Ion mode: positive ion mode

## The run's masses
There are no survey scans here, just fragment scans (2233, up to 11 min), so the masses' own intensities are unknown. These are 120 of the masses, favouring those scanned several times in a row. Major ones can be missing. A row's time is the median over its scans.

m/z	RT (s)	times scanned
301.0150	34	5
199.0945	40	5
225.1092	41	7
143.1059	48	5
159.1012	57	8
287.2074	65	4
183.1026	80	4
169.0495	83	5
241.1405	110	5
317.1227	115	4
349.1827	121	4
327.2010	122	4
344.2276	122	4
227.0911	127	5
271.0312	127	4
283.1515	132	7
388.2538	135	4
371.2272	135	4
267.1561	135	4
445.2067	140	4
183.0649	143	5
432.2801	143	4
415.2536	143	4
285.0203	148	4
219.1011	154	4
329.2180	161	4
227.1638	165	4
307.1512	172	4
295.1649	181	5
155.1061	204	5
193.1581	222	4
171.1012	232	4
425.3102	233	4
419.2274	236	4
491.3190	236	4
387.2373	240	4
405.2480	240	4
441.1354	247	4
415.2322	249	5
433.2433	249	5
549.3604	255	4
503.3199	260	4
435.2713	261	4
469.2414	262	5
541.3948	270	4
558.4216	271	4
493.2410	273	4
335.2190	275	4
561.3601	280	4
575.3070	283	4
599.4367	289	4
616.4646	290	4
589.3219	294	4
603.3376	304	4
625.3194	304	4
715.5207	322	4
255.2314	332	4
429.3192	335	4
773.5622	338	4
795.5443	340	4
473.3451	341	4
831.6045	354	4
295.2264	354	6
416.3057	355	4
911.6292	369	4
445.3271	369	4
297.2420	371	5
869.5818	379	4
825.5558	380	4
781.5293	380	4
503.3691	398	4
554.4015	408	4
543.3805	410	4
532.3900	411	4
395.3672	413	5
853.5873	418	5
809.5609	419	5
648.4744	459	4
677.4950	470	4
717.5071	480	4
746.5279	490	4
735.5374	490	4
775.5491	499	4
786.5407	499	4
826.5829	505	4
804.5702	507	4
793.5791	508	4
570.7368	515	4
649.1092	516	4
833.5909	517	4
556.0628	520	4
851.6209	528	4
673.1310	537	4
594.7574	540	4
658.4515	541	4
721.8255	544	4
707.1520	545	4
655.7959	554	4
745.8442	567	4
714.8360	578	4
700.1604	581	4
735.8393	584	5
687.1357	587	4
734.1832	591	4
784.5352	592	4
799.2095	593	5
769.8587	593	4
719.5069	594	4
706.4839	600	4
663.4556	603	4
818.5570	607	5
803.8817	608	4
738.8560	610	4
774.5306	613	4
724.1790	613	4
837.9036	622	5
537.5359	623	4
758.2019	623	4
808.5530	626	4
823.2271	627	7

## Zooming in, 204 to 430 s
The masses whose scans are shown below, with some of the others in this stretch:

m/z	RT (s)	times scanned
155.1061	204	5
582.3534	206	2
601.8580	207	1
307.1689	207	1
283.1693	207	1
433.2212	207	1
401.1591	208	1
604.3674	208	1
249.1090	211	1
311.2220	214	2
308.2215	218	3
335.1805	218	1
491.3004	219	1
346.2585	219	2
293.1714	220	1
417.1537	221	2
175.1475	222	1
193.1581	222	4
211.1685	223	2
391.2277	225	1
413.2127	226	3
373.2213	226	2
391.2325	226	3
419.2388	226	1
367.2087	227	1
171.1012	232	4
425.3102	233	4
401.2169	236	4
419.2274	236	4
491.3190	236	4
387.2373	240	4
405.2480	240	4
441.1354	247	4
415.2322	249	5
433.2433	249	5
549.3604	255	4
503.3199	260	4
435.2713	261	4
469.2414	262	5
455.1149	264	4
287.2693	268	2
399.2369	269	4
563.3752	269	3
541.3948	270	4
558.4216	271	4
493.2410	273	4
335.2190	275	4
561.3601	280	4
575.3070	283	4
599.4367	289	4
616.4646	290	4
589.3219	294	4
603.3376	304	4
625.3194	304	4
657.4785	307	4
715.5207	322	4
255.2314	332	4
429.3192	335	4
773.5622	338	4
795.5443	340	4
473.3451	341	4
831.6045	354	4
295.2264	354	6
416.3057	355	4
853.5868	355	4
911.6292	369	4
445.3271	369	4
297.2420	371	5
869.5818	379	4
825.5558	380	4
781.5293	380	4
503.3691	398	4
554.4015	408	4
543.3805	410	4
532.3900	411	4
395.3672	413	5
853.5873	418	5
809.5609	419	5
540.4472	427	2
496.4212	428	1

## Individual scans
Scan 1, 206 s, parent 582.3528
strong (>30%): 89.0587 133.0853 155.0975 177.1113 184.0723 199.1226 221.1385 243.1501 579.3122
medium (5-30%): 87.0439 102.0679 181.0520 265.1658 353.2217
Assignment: Fragments with one fitting formula: 133.0853 C6H13O3+, 89.0587 C4H9O2+, 87.0439 C4H7O2+. No formula scored well. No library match.

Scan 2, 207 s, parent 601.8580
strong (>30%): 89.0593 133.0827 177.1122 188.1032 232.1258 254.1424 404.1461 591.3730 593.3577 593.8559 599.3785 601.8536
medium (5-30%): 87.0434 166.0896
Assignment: Fragments with one fitting formula: 89.0593 C4H9O2+, 87.0434 C4H7O2+. No formula scored well. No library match.

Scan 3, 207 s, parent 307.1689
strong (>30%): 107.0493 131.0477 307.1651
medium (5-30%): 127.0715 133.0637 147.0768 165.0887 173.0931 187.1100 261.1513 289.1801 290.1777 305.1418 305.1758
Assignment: Fragments with one fitting formula: 107.0493 C7H7O+. No formula scored well. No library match.

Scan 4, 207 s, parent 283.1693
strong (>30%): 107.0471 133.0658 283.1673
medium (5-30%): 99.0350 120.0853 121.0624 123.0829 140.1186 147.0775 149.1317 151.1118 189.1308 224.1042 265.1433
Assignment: Ion formula C19H23O2+; adduct and structure open. Some main peaks are unassigned, so the spectrum may be mixed.

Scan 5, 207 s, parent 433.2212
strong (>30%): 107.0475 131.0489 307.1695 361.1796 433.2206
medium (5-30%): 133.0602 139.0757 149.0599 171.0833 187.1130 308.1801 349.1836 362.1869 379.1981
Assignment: Ion formula probably C24H33O7+.
Chance of each structure for C24H32O7 [M+H]+: CCOC(=O)OC1(C(=O)CO)CCC2C3CCC4=CC(=O)C=CC4(C)C3C(O)CC21C (31%) | CCC(=O)OOC(=O)CC1(O)CCC2C3CCC4=CC(=O)C=CC4(C)C3C(O)CC21C (7%) | COCC(=O)OCC(=O)C1(O)CCC2C3CCC4=CC(=O)C=CC4(C)C3C(O)CC21C (4%) | other (58%)
Fragment ions: 131.0489 C9H7O+ | 139.0757 C8H11O2+ | 149.0599 C9H9O2+ | 307.1695 C21H23O2+ | 361.1796 C24H25O3+ | 362.1869 C24H26O3+• | 433.2206 C24H33O7+ (precursor)

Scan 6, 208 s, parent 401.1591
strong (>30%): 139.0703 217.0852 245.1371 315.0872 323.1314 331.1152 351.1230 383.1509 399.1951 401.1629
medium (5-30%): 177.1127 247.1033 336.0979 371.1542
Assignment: No formula scored well. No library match.

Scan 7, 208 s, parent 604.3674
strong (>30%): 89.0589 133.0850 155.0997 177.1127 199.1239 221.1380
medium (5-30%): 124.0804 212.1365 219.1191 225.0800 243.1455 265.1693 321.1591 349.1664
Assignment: Ion formula probably C30H54NO11+. This scan alone may not settle the call.

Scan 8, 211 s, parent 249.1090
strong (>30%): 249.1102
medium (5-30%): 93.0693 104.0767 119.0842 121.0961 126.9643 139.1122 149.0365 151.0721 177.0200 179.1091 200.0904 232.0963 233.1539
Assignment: Ion formula probably C12H18NaO4+. This scan alone may not settle the call.

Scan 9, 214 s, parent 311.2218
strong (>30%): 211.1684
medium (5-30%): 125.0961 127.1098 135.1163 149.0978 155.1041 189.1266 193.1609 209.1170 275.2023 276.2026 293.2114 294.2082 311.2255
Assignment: Ion formula C18H31O4+; adduct and structure open. This scan alone may not settle the call.

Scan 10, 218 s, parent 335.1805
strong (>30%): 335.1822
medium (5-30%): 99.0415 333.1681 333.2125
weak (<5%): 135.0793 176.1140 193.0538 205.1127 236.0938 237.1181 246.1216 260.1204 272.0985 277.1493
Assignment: No formula scored well. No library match.

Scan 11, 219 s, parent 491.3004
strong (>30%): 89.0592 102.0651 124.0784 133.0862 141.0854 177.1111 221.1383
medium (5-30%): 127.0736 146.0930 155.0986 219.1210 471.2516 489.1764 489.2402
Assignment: Ion formula probably C28H43O7+.

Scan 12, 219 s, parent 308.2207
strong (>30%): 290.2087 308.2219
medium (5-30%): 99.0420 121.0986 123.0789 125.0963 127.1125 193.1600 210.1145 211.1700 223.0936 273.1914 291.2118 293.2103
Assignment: Ion formula C18H30NO3+; adduct and structure open. This scan alone may not settle the call.

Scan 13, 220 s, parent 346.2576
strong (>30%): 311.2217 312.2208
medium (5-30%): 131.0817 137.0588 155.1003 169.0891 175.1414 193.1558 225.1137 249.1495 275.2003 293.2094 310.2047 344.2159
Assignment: Ion formula probably C18H36NO5+. This scan alone may not settle the call. Some main peaks are unassigned, so the spectrum may be mixed.

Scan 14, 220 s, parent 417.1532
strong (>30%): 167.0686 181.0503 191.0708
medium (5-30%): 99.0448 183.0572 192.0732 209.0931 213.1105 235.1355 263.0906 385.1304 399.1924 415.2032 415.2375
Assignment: Ion formula probably C22H25O8+. This scan alone may not settle the call.

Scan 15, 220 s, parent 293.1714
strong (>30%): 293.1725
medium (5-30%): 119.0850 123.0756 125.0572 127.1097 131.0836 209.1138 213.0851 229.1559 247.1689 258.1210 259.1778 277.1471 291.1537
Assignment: Ion formula probably C15H26NaO4+. This scan alone may not settle the call.

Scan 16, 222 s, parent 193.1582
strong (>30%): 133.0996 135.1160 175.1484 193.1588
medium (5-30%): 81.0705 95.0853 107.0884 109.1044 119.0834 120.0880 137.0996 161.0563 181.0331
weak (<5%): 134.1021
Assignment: C13H21O+; most likely C13H20O as [M+H]+. No structure assigned. This scan alone may not settle the call.
Chance of each structure for C13H20O [M+H]+: Ionone, CC(=O)C=CC1C(C)=CCCC1(C)C (8%) | 1-(3-methyl-6-prop-1-en-2-ylcyclohex-2-en-1-yl)propan-2-one, C=C(C)C1CCC(C)=CC1CC(C)=O (4%) | pseudoionone, CC(=O)C=CC=C(C)CCC=C(C)C (3%) | other (85%)
Fragment ions: 81.0705 C6H9+ (C7H12O lost) | 95.0853 C7H11+ (C6H10O lost) | 135.1160 C10H15+ (C3H6O lost) | 175.1484 C13H19+ (H2O lost) | 193.1588 C13H21O+ (precursor)

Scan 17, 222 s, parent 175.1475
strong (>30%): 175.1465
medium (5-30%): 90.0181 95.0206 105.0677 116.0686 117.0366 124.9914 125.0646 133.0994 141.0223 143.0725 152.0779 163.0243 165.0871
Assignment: Ion formula probably C13H19+. This scan alone may not settle the call.

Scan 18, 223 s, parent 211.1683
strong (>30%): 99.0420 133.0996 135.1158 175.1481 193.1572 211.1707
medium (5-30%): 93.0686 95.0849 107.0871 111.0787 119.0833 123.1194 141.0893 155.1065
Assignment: C13H23O2+; most likely C13H22O2 as [M+H]+. No structure assigned. This scan alone may not settle the call.
Fragment ions: 93.0686 C7H9+ (C6H14O2 lost) | 95.0849 C7H11+ (C6H12O2 lost) | 135.1158 C10H15+ (C3H8O2 lost) | 155.1065 C9H15O2+ (C4H8 lost) | 175.1481 C13H19+ (2 H2O lost) | 193.1572 C13H21O+ (H2O lost) | 211.1707 C13H23O2+ (precursor)

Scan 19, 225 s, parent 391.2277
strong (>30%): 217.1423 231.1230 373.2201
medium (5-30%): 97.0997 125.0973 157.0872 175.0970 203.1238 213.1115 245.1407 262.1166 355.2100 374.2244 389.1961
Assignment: Ion formula probably C20H33F2O5+. This scan alone may not settle the call.

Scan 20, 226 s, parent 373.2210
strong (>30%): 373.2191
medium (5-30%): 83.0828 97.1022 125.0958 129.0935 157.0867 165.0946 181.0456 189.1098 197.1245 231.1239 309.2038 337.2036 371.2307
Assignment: Ion formula probably C19H33O7+. This scan alone may not settle the call.

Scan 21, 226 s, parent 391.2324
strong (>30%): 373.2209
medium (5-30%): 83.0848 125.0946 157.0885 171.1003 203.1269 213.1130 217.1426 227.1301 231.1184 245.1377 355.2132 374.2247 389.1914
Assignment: Ion formula probably C19H35O8+. This scan alone may not settle the call.
Chance of each structure for C19H34O8 [M+H]+: CCC(CC(C)C(=O)OCC(O)COC(=O)CCCCCCO)C(=O)OC (13%) | other (87%)
Fragment ions: 83.0848 C6H11+ | 171.1003 C9H15O3+ | 203.1269 C10H19O4+ (C9H16O4 lost) | 217.1426 C11H21O4+ (C8H14O4 lost) | 245.1377 C12H21O5+ (C7H14O3 lost) | 373.2209 C19H33O7+ (H2O lost)

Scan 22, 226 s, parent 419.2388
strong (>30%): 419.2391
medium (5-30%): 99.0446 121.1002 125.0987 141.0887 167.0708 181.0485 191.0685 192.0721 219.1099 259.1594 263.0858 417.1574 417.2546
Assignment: Fragments with one fitting formula: 121.1002 C9H13+. No formula scored well. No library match.

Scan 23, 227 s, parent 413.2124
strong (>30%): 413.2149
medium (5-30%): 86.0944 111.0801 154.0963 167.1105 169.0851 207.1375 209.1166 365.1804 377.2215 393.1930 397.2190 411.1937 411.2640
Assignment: Fragments with one fitting formula: 154.0963 C7H12N3O+, 111.0801 C7H11O+. No formula scored well. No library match.

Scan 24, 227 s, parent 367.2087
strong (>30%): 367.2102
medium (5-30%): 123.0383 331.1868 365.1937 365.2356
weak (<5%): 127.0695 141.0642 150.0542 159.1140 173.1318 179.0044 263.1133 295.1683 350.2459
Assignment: Mass differences fit 2 H2O to 331.1868. Fragments with one fitting formula: 173.1318 C13H17+. No formula scored well. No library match.

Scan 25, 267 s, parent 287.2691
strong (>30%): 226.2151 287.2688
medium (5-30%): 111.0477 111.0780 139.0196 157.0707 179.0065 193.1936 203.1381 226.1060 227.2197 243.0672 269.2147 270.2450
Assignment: Ion formula C16H35N2O2+; adduct and structure open.
Fragment ions: 193.1936 C14H25+ | 226.2151 C14H28NO+ (C2H7NO lost) | 287.2688 C16H35N2O2+ (precursor)

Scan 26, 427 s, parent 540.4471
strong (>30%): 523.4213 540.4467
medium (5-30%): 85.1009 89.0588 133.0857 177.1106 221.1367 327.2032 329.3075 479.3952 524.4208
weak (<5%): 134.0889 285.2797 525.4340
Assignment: Ion formula probably C28H62NO8+. This scan alone may not settle the call.

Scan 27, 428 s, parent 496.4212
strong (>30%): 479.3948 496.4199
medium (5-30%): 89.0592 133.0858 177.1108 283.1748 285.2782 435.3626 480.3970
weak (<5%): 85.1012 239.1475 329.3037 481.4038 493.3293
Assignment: Tentatively 3,6,9,12,15,18-Hexaoxadotriacontan-1-ol, CCCCCCCCCCCCCCOCCOCCOCCOCCOCCOCCO or a related isomer (C26H54O7, [M+NH4]+). Likely class: Organooxygen compounds.
Fragment ions: 85.1012 C6H13+ | 239.1475 C10H23O6+ | 283.1748 C12H27O7+ | 479.3948 C26H55O7+ (NH3 lost) | 496.4199 C26H58NO7+ (precursor)

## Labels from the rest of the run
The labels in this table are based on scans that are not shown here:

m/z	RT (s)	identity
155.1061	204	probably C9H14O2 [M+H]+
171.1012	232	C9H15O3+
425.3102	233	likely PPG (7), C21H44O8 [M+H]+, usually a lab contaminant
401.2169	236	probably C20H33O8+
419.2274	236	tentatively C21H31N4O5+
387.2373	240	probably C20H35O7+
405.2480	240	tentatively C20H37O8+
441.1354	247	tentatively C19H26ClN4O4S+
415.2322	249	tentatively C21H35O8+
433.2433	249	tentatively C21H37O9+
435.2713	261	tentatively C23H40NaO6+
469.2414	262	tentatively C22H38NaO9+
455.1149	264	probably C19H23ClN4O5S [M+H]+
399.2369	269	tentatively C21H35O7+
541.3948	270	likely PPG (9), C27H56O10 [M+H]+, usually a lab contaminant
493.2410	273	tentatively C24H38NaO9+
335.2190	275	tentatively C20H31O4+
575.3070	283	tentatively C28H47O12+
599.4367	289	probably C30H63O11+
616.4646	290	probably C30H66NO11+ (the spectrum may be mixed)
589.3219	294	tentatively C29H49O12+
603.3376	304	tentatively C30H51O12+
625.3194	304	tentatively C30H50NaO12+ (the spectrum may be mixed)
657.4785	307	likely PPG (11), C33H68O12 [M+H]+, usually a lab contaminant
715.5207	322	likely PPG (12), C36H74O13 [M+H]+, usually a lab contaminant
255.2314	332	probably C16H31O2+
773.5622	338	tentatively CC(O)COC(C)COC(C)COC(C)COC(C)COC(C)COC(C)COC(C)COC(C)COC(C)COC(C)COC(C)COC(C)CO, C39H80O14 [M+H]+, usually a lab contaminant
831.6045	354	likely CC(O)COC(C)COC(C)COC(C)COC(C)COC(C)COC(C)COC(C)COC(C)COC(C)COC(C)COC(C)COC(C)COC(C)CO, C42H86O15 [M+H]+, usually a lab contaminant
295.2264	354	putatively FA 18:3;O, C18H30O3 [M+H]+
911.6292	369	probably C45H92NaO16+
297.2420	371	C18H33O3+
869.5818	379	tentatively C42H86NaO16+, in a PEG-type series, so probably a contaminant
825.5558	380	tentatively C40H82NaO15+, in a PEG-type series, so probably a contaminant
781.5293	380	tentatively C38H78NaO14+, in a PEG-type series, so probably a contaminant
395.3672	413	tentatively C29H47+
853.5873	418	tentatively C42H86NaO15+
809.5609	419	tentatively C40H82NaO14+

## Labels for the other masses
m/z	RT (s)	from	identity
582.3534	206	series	likely a PEG-type polymer or detergent, in a series with steps of C2H4O
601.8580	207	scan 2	unassigned
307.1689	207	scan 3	unassigned
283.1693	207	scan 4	probably C19H23O2+ (the spectrum may be mixed)
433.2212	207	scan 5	tentatively C24H33O7+
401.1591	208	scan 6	unassigned
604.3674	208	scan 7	tentatively C30H54NO11+, in a PEG-type series, so probably a contaminant
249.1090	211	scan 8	tentatively C12H18NaO4+
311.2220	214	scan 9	probably C18H31O4+
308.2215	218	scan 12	probably C18H30NO3+
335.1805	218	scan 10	unassigned
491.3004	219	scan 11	tentatively C28H43O7+
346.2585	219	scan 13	tentatively C18H36NO5+ (the spectrum may be mixed)
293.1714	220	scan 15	tentatively C15H26NaO4+
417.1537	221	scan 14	tentatively C22H25O8+
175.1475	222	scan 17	tentatively C13H19+
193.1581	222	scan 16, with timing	probably [M+H-H2O]+ of the molecule that gives 211.1685 (C13H22O2)
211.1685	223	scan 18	probably C13H22O2 [M+H]+
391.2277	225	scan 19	tentatively C20H33F2O5+
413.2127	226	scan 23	unassigned
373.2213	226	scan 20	tentatively C19H33O7+
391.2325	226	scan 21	tentatively C19H35O8+
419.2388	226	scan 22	unassigned
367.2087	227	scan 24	unassigned
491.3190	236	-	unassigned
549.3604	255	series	likely a PEG-type polymer or detergent, in a series with steps of C2H4O
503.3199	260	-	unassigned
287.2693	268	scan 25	C16H35N2O2+
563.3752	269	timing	probably [M+Na]+ of the molecule that gives 541.3948 (likely PPG (9)), usually a lab contaminant
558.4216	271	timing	probably [M+NH4]+ of the molecule that gives 541.3948 (likely PPG (9)), usually a lab contaminant
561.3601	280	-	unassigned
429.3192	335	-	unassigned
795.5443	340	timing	probably [M+Na]+ of the molecule that gives 773.5622 (C39H80O14), usually a lab contaminant
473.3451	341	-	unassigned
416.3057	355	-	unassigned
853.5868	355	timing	probably [M+Na]+ of the molecule that gives 831.6045 (C42H86O15), usually a lab contaminant
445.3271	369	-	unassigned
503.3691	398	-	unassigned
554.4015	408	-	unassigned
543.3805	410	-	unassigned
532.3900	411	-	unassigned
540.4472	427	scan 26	tentatively C28H62NO8+
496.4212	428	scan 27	tentatively 3,6,9,12,15,18-Hexaoxadotriacontan-1-ol or an isomer, C26H54O7 [M+NH4]+, usually a lab contaminant

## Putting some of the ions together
- At 223 s, 2 masses probably come from one molecule, C13H22O2: 211.1685 [M+H]+ and 193.1581 [M+H-H2O]+.
- At 270 s, 3 masses probably come from one molecule, likely PPG (9) (C27H56O10), usually a lab contaminant: 541.3948 [M+H]+, 563.3752 [M+Na]+ and 558.4216 [M+NH4]+.
- At 338 s, 2 masses probably come from one molecule, tentatively CC(O)COC(C)COC(C)COC(C)COC(C)COC(C)COC(C)COC(C)COC(C)COC(C)COC(C)COC(C)COC(C)CO (C39H80O14), usually a lab contaminant: 773.5622 [M+H]+ and 795.5443 [M+Na]+.
- At 354 s, 2 masses probably come from one molecule, likely CC(O)COC(C)COC(C)COC(C)COC(C)COC(C)COC(C)COC(C)COC(C)COC(C)COC(C)COC(C)COC(C)COC(C)CO (C42H86O15), usually a lab contaminant: 831.6045 [M+H]+ and 853.5868 [M+Na]+.